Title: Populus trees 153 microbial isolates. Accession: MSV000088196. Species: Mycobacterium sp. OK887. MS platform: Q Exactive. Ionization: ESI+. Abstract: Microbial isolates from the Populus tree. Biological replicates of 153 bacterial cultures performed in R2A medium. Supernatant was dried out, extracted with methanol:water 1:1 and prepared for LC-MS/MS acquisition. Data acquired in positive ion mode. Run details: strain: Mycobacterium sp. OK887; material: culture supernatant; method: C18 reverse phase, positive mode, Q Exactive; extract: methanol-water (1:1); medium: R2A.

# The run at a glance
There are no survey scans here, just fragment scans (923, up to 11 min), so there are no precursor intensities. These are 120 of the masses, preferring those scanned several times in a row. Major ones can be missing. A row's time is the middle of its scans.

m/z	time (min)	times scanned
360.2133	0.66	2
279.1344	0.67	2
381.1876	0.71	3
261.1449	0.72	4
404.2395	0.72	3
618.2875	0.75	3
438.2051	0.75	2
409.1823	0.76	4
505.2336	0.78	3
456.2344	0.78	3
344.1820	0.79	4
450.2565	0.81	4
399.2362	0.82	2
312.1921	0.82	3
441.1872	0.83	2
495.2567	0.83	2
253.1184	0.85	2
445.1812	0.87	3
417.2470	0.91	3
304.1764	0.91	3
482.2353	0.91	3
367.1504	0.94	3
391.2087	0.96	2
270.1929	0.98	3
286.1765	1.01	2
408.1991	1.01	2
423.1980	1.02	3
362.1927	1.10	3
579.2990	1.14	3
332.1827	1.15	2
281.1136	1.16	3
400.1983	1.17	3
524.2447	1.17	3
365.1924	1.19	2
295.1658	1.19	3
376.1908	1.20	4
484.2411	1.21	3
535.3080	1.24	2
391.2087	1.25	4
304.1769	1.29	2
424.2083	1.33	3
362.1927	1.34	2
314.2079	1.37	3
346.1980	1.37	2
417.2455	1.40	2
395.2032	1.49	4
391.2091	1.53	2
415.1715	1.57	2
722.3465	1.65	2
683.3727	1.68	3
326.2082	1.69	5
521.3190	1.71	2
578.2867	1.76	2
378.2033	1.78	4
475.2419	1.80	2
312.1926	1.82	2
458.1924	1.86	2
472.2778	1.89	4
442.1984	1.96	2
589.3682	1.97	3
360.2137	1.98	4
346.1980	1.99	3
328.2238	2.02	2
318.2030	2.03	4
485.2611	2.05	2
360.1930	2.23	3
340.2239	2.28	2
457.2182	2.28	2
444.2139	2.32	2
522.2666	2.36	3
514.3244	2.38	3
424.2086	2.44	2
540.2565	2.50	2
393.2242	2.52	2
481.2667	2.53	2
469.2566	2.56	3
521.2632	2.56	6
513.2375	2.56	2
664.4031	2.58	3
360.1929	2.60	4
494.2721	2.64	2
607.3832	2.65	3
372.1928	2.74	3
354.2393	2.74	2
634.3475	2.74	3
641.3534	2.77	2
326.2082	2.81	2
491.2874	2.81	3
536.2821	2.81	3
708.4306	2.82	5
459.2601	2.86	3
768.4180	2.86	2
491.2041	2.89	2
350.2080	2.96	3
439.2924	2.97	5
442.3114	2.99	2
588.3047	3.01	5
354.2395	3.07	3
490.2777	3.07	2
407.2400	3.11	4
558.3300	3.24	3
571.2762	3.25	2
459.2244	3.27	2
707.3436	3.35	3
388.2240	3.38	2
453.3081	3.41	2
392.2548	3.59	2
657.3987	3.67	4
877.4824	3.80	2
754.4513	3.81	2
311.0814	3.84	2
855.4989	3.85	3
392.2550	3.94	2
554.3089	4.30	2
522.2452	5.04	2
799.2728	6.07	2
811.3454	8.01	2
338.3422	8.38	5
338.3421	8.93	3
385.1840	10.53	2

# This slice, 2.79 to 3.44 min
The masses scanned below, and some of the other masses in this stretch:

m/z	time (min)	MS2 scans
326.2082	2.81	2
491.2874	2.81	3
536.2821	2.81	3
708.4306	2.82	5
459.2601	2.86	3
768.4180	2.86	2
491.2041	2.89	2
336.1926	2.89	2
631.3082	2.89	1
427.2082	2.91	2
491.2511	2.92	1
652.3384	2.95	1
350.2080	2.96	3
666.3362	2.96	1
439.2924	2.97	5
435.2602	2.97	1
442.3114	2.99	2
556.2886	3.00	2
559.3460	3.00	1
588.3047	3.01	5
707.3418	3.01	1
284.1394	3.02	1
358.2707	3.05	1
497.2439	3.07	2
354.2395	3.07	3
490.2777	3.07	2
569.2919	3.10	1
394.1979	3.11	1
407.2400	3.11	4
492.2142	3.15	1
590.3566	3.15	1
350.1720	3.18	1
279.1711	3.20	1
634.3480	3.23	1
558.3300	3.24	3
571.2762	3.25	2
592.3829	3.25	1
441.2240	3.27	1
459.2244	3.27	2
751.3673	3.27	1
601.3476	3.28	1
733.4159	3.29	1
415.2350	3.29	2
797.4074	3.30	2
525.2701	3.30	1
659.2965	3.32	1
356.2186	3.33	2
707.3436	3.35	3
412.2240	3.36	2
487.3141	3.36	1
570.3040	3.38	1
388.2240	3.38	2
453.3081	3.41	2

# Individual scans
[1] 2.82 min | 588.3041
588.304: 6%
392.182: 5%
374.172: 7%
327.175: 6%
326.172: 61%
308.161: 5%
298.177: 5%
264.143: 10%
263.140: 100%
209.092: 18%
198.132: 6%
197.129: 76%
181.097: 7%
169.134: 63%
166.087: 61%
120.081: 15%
[M+H]+ of C29H41N5O8; probably CC(C)C(NC(=O)C1CCCN1)C(=O)NC(CCC(=O)O)C(=O)N1CCCC1C(=O)NC(Cc1ccccc1)C(=O)O or a near isomer. Likely class: Polypeptides.
Peak assignments:
m/z 166.087 C9H12NO2+
m/z 169.134 C9H17N2O+
m/z 181.097 C9H13N2O2+
m/z 197.129 C10H17N2O2+
m/z 209.092 C10H13N2O3+
m/z 263.140 C14H19N2O3+
m/z 298.177 C14H24N3O4+
m/z 308.161 C15H22N3O4+
m/z 326.172 C15H24N3O5+
m/z 374.172 C19H24N3O5+
m/z 392.182 C19H26N3O6+
m/z 588.304 precursor

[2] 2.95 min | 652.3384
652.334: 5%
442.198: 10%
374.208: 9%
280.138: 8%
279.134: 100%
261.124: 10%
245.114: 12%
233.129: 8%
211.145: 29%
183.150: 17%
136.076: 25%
Ranked ion formulas (unconfirmed): C39H46N3O6+, score 0.13.

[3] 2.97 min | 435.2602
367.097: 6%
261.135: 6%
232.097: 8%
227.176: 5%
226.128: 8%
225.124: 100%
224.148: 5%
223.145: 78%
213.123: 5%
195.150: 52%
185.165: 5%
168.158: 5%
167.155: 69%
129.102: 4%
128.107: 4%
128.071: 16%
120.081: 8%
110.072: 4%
Likely formula C22H34N4O5 ([M+H]+, ion C22H35N4O5+).
Peak assignments:
m/z 110.072 C5H8N3+
m/z 128.071 C6H10NO2+
m/z 128.107 C7H14NO+
m/z 167.155 C10H19N2+
m/z 185.165 C10H21N2O+
m/z 195.150 C11H19N2O+
m/z 213.123 C10H17N2O3+
m/z 223.145 C12H19N2O2+
m/z 225.124 C11H17N2O3+
m/z 227.176 C12H23N2O2+
m/z 232.097 C13H14NO3+
m/z 261.135 C13H17N4O2+

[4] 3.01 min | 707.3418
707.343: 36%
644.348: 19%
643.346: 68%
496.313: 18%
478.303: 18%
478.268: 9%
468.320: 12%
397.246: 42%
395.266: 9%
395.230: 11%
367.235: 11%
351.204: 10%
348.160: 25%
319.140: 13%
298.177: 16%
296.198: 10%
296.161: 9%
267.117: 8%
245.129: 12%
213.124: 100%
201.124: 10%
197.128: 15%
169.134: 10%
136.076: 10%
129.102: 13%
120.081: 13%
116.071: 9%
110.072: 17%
Small ions: 169.134 C9H17N2O+, 116.071 C5H10NO2+, 110.072 C5H8N3+.

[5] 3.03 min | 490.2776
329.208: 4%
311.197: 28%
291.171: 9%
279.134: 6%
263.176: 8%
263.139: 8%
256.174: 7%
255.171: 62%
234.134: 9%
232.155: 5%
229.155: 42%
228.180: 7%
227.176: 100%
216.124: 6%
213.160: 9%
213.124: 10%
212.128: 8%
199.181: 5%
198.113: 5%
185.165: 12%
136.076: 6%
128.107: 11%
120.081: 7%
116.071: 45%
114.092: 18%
Small ions: 128.107 C7H14NO+, 116.071 C5H10NO2+, 114.092 C6H12NO+.

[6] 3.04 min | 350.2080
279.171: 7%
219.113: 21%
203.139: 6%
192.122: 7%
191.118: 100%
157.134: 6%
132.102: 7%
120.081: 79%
Likely formula C18H27N3O4 ([M+H]+, ion C18H28N3O4+).
Candidates for C18H27N3O4 [M+H]+, with the chance of each:
Ala-Phe-Leu, CC(C)CC(NC(=O)C(Cc1ccccc1)NC(=O)C(C)N)C(=O)O: 16%
Ala-Phe-Ile, CCC(C)C(NC(=O)C(Cc1ccccc1)NC(=O)C(C)N)C(=O)O: 12%
none of these: 72%
Peak assignments:
m/z 132.102 C6H14NO2+
m/z 157.134 C8H17N2O+
m/z 191.118 C11H15N2O+
m/z 203.139 C9H19N2O3+
m/z 219.113 C12H15N2O2+
m/z 279.171 C15H23N2O3+

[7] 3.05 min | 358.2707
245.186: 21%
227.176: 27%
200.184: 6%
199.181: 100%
Likely formula C18H35N3O4 ([M+H]+, ion C18H36N3O4+).
Candidates for C18H35N3O4 [M+H]+, with the chance of each:
Leu-leu-leu, CC(C)CC(N)C(=O)NC(CC(C)C)C(=O)NC(CC(C)C)C(=O)O: 17%
Ile-Ile-Ile, CCC(C)C(N)C(=O)NC(C(=O)NC(C(=O)O)C(C)CC)C(C)CC: 3%
none of these: 80%
Peak assignments:
m/z 199.181 C11H23N2O+
m/z 227.176 C12H23N2O2+
m/z 245.186 C12H25N2O3+

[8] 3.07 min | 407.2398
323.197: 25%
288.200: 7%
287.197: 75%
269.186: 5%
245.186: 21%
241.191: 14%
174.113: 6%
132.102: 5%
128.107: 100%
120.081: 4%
Likely formula C18H34N2O8 ([M+H]+, ion C18H35N2O8+).
Peak assignments:
m/z 128.107 C7H14NO+
m/z 132.102 C6H14NO2+
m/z 174.113 C8H16NO3+
m/z 241.191 C13H25N2O2+
m/z 245.186 C12H25N2O3+
m/z 269.186 C14H25N2O3+
m/z 287.197 C14H27N2O4+
m/z 323.197 C17H27N2O4+

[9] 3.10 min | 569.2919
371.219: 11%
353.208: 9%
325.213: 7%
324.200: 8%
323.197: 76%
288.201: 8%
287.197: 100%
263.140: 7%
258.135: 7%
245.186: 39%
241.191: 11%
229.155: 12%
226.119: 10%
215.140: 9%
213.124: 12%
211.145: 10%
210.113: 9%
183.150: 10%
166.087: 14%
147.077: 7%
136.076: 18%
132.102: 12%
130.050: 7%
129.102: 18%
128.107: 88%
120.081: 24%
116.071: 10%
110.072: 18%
Best ion formula, uncertain: C25H41N6O9+. The call may need more than this one scan.
Candidates for C25H40N6O9 [M+H]+, with the chance of each:
CCC(C)C(NC(=O)C(CCC(=O)O)NC(=O)C1CCCN1C(=O)C1CCCN1)C(=O)NC(CC(N)=O)C(=O)O: 10%
none of these: 90%
Peak assignments:
m/z 110.072 C5H8N3+
m/z 116.071 C5H10NO2+
m/z 128.107 C7H14NO+
m/z 130.050 C5H8NO3+
m/z 132.102 C6H14NO2+
m/z 147.077 C5H11N2O3+
m/z 166.087 C9H12NO2+
m/z 183.150 C10H19N2O+
m/z 210.113 C11H16NO3+
m/z 211.145 C11H19N2O2+
m/z 213.124 C10H17N2O3+
m/z 215.140 C10H19N2O3+
m/z 226.119 C10H16N3O3+
m/z 229.155 C11H21N2O3+
m/z 241.191 C13H25N2O2+
m/z 245.186 C12H25N2O3+
m/z 263.140 C14H19N2O3+
m/z 323.197 C17H27N2O4+
m/z 353.208 C18H29N2O5+

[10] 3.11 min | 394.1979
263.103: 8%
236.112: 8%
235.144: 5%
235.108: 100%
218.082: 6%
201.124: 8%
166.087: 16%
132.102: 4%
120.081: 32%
Likely formula C19H27N3O6 ([M+H]+, ion C19H28N3O6+).
Candidates for C19H27N3O6 [M+H]+, with the chance of each:
Asp-Phe-Leu, CC(C)CC(NC(=O)C(Cc1ccccc1)NC(=O)C(N)CC(=O)O)C(=O)O: 11%
Asp-Phe-Ile, CCC(C)C(NC(=O)C(Cc1ccccc1)NC(=O)C(N)CC(=O)O)C(=O)O: 8%
none of these: 81%
Peak assignments:
m/z 132.102 C6H14NO2+
m/z 166.087 C9H12NO2+
m/z 201.124 C9H17N2O3+
m/z 218.082 C12H12NO3+
m/z 235.108 C12H15N2O3+
m/z 235.144 C13H19N2O2+
m/z 263.103 C13H15N2O4+

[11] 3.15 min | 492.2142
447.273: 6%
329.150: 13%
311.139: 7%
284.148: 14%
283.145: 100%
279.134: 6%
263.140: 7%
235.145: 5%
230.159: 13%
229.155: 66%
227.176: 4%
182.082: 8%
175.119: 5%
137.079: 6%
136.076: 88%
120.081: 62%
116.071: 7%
Tentatively Tyr-Phe-Tyr, NC(Cc1ccc(O)cc1)C(=O)NC(Cc1ccccc1)C(=O)NC(Cc1ccc(O)cc1)C(=O)O or a related isomer (C27H29N3O6, [M+H]+).
Candidates for C27H29N3O6 [M+H]+, with the chance of each:
Tyr-Phe-Tyr, NC(Cc1ccc(O)cc1)C(=O)NC(Cc1ccccc1)C(=O)NC(Cc1ccc(O)cc1)C(=O)O: 27%
Phe-Tyr-Tyr, NC(Cc1ccccc1)C(=O)NC(Cc1ccc(O)cc1)C(=O)NC(Cc1ccc(O)cc1)C(=O)O: 9%
none of these: 64%
Peak assignments:
m/z 116.071 C5H10NO2+
m/z 182.082 C9H12NO3+
m/z 229.155 C11H21N2O3+
m/z 235.145 C13H19N2O2+
m/z 263.140 C14H19N2O3+
m/z 279.134 C14H19N2O4+
m/z 283.145 C17H19N2O2+
m/z 311.139 C18H19N2O3+
m/z 329.150 C18H21N2O4+

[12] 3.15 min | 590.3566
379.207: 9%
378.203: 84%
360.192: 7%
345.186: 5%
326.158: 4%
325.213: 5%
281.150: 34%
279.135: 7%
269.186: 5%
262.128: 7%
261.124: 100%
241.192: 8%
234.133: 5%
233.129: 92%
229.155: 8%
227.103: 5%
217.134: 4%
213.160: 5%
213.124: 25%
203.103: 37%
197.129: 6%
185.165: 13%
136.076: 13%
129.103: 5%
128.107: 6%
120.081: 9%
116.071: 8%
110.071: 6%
Likely formula C30H47N5O7 ([M+H]+, ion C30H48N5O7+). Likely class: Polypeptides.
Peak assignments:
m/z 110.071 C5H8N3+
m/z 116.071 C5H10NO2+
m/z 128.107 C7H14NO+
m/z 185.165 C10H21N2O+
m/z 197.129 C10H17N2O2+
m/z 203.103 C8H15N2O4+
m/z 213.124 C10H17N2O3+
m/z 213.160 C11H21N2O2+
m/z 217.134 C13H17N2O+
m/z 227.103 C10H15N2O4+
m/z 229.155 C11H21N2O3+
m/z 233.129 C13H17N2O2+
m/z 241.192 C13H25N2O2+
m/z 261.124 C14H17N2O3+
m/z 269.186 C14H25N2O3+
m/z 279.135 C14H19N2O4+
m/z 281.150 C14H21N2O4+
m/z 325.213 C17H29N2O4+
m/z 360.192 C19H26N3O4+
m/z 378.203 C19H28N3O5+

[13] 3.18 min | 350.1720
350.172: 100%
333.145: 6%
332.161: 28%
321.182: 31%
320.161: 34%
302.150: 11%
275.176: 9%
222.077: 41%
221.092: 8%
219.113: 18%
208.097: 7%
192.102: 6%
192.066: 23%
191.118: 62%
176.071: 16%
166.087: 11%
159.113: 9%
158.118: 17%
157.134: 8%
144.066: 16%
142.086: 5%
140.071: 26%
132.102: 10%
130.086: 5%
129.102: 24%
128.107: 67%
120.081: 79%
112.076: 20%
Likely formula C17H23N3O5 ([M+H]+, ion C17H24N3O5+).
Peak assignments:
m/z 112.076 C6H10NO+
m/z 128.107 C7H14NO+
m/z 130.086 C6H12NO2+
m/z 132.102 C6H14NO2+
m/z 140.071 C7H10NO2+
m/z 142.086 C7H12NO2+
m/z 144.066 C6H10NO3+
m/z 157.134 C8H17N2O+
m/z 158.118 C8H16NO2+
m/z 159.113 C7H15N2O2+
m/z 166.087 C9H12NO2+
m/z 176.071 C10H10NO2+
m/z 191.118 C11H15N2O+
m/z 192.066 C10H10NO3+
m/z 192.102 C11H14NO2+
m/z 208.097 C11H14NO3+
m/z 219.113 C12H15N2O2+
m/z 221.092 C11H13N2O3+
m/z 222.077 C11H12NO4+
m/z 275.176 C16H23N2O2+
m/z 302.150 C16H20N3O3+
m/z 320.161 C16H22N3O4+
m/z 332.161 C17H22N3O4+
m/z 333.145 C17H21N2O5+
m/z 350.172 precursor

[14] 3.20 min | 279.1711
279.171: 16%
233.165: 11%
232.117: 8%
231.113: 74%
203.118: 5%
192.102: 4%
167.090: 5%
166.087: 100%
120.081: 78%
Tentatively H-Leu-Phe-OH, CC(C)CC(N)C(=O)NC(Cc1ccccc1)C(=O)O or a related isomer (C15H22N2O3, [M+H]+). Likely class: Carboxylic acids and derivatives.
Peak assignments:
m/z 166.087 C9H12NO2+
m/z 192.102 C11H14NO2+
m/z 203.118 C12H15N2O+
m/z 231.113 C13H15N2O2+
m/z 233.165 C14H21N2O+
m/z 279.171 precursor

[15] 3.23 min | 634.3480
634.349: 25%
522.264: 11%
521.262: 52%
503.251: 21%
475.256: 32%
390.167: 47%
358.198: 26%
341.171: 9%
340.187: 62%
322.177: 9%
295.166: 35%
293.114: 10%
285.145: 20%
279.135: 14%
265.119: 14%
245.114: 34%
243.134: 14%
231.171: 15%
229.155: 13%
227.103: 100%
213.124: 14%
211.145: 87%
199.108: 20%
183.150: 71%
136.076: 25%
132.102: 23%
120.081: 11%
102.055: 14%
Tentatively CCC(C)C(NC(=O)C(Cc1ccc(O)cc1)NC(=O)C(CC(C)C)NC(=O)C1CCCN1C(=O)C(N)CCC(=O)O)C(=O)O or a related isomer (C31H47N5O9, [M+H]+). Likely class: Polypeptides.
Peak assignments:
m/z 102.055 C4H8NO2+
m/z 132.102 C6H14NO2+
m/z 183.150 C10H19N2O+
m/z 199.108 C9H15N2O3+
m/z 211.145 C11H19N2O2+
m/z 213.124 C10H17N2O3+
m/z 227.103 C10H15N2O4+
m/z 229.155 C11H21N2O3+
m/z 231.171 C11H23N2O3+
m/z 243.134 C11H19N2O4+
m/z 245.114 C10H17N2O5+
m/z 265.119 C13H17N2O4+
m/z 279.135 C14H19N2O4+
m/z 285.145 C13H21N2O5+
m/z 293.114 C14H17N2O5+
m/z 295.166 C15H23N2O4+
m/z 322.177 C16H24N3O4+
m/z 340.187 C16H26N3O5+
m/z 341.171 C16H25N2O6+
m/z 358.198 C16H28N3O6+
m/z 390.167 C19H24N3O6+
m/z 475.256 C24H35N4O6+
m/z 503.251 C25H35N4O7+
m/z 521.262 C25H37N4O8+
m/z 634.349 precursor

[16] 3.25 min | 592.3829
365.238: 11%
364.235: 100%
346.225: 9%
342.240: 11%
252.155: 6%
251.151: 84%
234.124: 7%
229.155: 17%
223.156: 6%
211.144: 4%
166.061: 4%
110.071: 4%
Tentatively CCC(C)C(NC(=O)C1CCCN1C(=O)C(Cc1cnc[nH]1)NC(=O)C(CC(C)C)NC(=O)C(N)CC(C)C)C(=O)O or a related isomer (C29H49N7O6, [M+H]+). Likely class: Polypeptides.
Peak assignments:
m/z 110.071 C5H8N3+
m/z 166.061 C7H8N3O2+
m/z 211.144 C11H19N2O2+
m/z 223.156 C11H19N4O+
m/z 229.155 C11H21N2O3+
m/z 234.124 C12H16N3O2+
m/z 251.151 C12H19N4O2+
m/z 346.225 C18H28N5O2+
m/z 364.235 C18H30N5O3+

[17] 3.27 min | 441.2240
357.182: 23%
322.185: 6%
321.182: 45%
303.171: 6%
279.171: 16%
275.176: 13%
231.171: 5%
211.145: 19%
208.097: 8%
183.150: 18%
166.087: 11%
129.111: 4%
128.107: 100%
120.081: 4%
Likely formula C21H32N2O8 ([M+H]+, ion C21H33N2O8+). Likely class: Carboxylic acids and derivatives.
Candidates for C21H32N2O8 [M+H]+, with the chance of each:
CC(C)CC(NC1OC(CO)C(O)C(O)C1O)C(=O)NC(Cc1ccccc1)C(=O)O (in silico): 11%
none of these: 89%
Peak assignments:
m/z 128.107 C7H14NO+
m/z 166.087 C9H12NO2+
m/z 183.150 C10H19N2O+
m/z 208.097 C11H14NO3+
m/z 211.145 C11H19N2O2+
m/z 231.171 C11H23N2O3+
m/z 275.176 C16H23N2O2+
m/z 279.171 C15H23N2O3+
m/z 303.171 C17H23N2O3+
m/z 321.182 C17H25N2O4+
m/z 357.182 C20H25N2O4+

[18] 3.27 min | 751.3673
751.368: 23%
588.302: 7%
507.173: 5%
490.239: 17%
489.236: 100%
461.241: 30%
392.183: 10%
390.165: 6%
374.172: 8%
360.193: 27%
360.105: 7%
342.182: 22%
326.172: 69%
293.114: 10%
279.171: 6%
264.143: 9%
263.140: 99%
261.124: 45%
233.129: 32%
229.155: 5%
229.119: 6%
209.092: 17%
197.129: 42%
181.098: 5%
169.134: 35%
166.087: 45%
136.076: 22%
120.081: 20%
[M+H]+ of C38H50N6O10; probably CC(C)C(NC(=O)C1CCCN1C(=O)C(N)Cc1ccc(O)cc1)C(=O)NC(CCC(=O)O)C(=O)N1CCCC1C(=O)NC(Cc1ccccc1)C(=O)O or a near isomer.
Peak assignments:
m/z 166.087 C9H12NO2+
m/z 169.134 C9H17N2O+
m/z 181.098 C9H13N2O2+
m/z 197.129 C10H17N2O2+
m/z 209.092 C10H13N2O3+
m/z 229.155 C11H21N2O3+
m/z 233.129 C13H17N2O2+
m/z 261.124 C14H17N2O3+
m/z 263.140 C14H19N2O3+
m/z 279.171 C15H23N2O3+
m/z 326.172 C15H24N3O5+
m/z 342.182 C19H24N3O3+
m/z 360.105 C13H18N3O9+
m/z 360.193 C19H26N3O4+
m/z 374.172 C19H24N3O5+
m/z 392.183 C19H26N3O6+
m/z 461.241 C23H33N4O6+
m/z 489.236 C24H33N4O7+
m/z 507.173 C22H27N4O10+
m/z 588.302 C29H42N5O8+
m/z 751.368 precursor

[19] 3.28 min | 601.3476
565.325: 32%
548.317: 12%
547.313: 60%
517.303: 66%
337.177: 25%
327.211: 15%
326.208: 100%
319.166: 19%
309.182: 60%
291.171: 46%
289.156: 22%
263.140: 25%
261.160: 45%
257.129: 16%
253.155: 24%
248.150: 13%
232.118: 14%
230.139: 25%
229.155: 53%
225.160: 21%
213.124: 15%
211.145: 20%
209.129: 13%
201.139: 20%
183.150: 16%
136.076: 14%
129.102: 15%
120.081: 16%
Best ion formula, uncertain: C28H49N4O10+. A better scan would help confirm this.
Peak assignments:
m/z 183.150 C10H19N2O+
m/z 201.139 C13H17N2+
m/z 209.129 C11H17N2O2+
m/z 211.145 C11H19N2O2+
m/z 213.124 C10H17N2O3+
m/z 225.160 C12H21N2O2+
m/z 229.155 C11H21N2O3+
m/z 230.139 C11H20NO4+
m/z 232.118 C10H18NO5+
m/z 248.150 C11H22NO5+
m/z 253.155 C13H21N2O3+
m/z 257.129 C15H17N2O2+
m/z 261.160 C15H21N2O2+
m/z 263.140 C14H19N2O3+
m/z 289.156 C16H21N2O3+
m/z 291.171 C16H23N2O3+
m/z 309.182 C16H25N2O4+
m/z 319.166 C17H23N2O4+
m/z 326.208 C16H28N3O4+
m/z 337.177 C17H25N2O5+
m/z 547.313 C28H43N4O7+
m/z 565.325 C28H45N4O8+

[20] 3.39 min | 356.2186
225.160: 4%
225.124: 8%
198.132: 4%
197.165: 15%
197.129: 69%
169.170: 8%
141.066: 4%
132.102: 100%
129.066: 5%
Likely formula C17H29N3O5 ([M+H]+, ion C17H30N3O5+).
Peak assignments:
m/z 129.066 C5H9N2O2+
m/z 132.102 C6H14NO2+
m/z 141.066 C6H9N2O2+
m/z 169.170 C10H21N2+
m/z 197.129 C10H17N2O2+
m/z 197.165 C11H21N2O+
m/z 225.124 C11H17N2O3+
m/z 225.160 C12H21N2O2+

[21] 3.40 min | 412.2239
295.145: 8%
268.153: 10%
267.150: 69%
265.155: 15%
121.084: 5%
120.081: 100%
[M+H]+ of C23H29N3O4; probably Phe-Phe-Val, CC(C)C(NC(=O)C(Cc1ccccc1)NC(=O)C(N)Cc1ccccc1)C(=O)O or a near isomer. Likely class: Carboxylic acids and derivatives.
Peak assignments:
m/z 265.155 C14H21N2O3+
m/z 267.150 C17H19N2O+
m/z 295.145 C18H19N2O2+

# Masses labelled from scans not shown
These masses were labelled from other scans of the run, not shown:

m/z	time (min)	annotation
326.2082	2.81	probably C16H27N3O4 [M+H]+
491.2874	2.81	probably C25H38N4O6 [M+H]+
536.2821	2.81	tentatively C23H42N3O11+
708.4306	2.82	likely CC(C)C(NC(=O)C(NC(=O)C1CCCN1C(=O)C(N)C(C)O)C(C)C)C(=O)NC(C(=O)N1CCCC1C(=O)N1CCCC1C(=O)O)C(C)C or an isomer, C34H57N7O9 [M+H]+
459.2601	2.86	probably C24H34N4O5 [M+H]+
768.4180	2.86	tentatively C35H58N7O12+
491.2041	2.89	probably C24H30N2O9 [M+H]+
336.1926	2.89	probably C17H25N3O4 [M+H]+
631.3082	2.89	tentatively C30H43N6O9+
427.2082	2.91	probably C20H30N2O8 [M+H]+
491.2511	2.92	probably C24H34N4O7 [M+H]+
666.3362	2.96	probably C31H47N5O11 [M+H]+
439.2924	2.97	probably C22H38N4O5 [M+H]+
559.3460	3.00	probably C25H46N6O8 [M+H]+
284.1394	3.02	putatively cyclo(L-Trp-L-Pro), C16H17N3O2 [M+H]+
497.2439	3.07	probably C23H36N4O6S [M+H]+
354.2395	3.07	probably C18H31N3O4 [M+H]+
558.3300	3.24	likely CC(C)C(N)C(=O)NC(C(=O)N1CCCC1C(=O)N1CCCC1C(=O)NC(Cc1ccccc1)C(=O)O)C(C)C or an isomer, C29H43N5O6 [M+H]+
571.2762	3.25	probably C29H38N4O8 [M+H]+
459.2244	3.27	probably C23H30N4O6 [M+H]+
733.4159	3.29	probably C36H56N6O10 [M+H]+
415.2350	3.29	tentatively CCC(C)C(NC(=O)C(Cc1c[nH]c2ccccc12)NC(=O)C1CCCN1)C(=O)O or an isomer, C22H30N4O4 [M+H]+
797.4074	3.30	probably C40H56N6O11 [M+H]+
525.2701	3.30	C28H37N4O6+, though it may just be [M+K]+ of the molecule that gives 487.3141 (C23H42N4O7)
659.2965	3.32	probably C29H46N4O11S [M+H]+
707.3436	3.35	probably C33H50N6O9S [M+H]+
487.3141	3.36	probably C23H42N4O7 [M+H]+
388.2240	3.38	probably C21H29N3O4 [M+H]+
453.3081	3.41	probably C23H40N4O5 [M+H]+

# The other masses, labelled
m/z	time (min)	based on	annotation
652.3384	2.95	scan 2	not assigned
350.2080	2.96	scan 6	probably C18H27N3O4 [M+H]+
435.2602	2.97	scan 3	probably C22H34N4O5 [M+H]+
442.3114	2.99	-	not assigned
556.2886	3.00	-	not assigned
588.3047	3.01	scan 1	likely CC(C)C(NC(=O)C1CCCN1)C(=O)NC(CCC(=O)O)C(=O)N1CCCC1C(=O)NC(Cc1ccccc1)C(=O)O or an isomer, C29H41N5O8 [M+H]+
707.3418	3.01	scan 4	not assigned
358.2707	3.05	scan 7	probably C18H35N3O4 [M+H]+
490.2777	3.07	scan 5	not assigned
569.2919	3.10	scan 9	tentatively C25H41N6O9+
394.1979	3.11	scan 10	probably C19H27N3O6 [M+H]+
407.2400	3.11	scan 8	probably C18H34N2O8 [M+H]+
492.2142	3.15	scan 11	tentatively Tyr-Phe-Tyr or an isomer, C27H29N3O6 [M+H]+
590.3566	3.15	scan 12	probably C30H47N5O7 [M+H]+
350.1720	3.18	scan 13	probably C17H23N3O5 [M+H]+
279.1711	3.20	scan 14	tentatively H-Leu-Phe-OH or an isomer, C15H22N2O3 [M+H]+
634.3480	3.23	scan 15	tentatively CCC(C)C(NC(=O)C(Cc1ccc(O)cc1)NC(=O)C(CC(C)C)NC(=O)C1CCCN1C(=O)C(N)CCC(=O)O)C(=O)O or an isomer, C31H47N5O9 [M+H]+
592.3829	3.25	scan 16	tentatively CCC(C)C(NC(=O)C1CCCN1C(=O)C(Cc1cnc[nH]1)NC(=O)C(CC(C)C)NC(=O)C(N)CC(C)C)C(=O)O or an isomer, C29H49N7O6 [M+H]+
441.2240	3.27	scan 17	probably C21H32N2O8 [M+H]+
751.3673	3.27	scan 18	likely CC(C)C(NC(=O)C1CCCN1C(=O)C(N)Cc1ccc(O)cc1)C(=O)NC(CCC(=O)O)C(=O)N1CCCC1C(=O)NC(Cc1ccccc1)C(=O)O or an isomer, C38H50N6O10 [M+H]+
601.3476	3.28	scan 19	tentatively C28H49N4O10+
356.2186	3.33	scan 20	probably C17H29N3O5 [M+H]+
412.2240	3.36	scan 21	likely Phe-Phe-Val or an isomer, C23H29N3O4 [M+H]+
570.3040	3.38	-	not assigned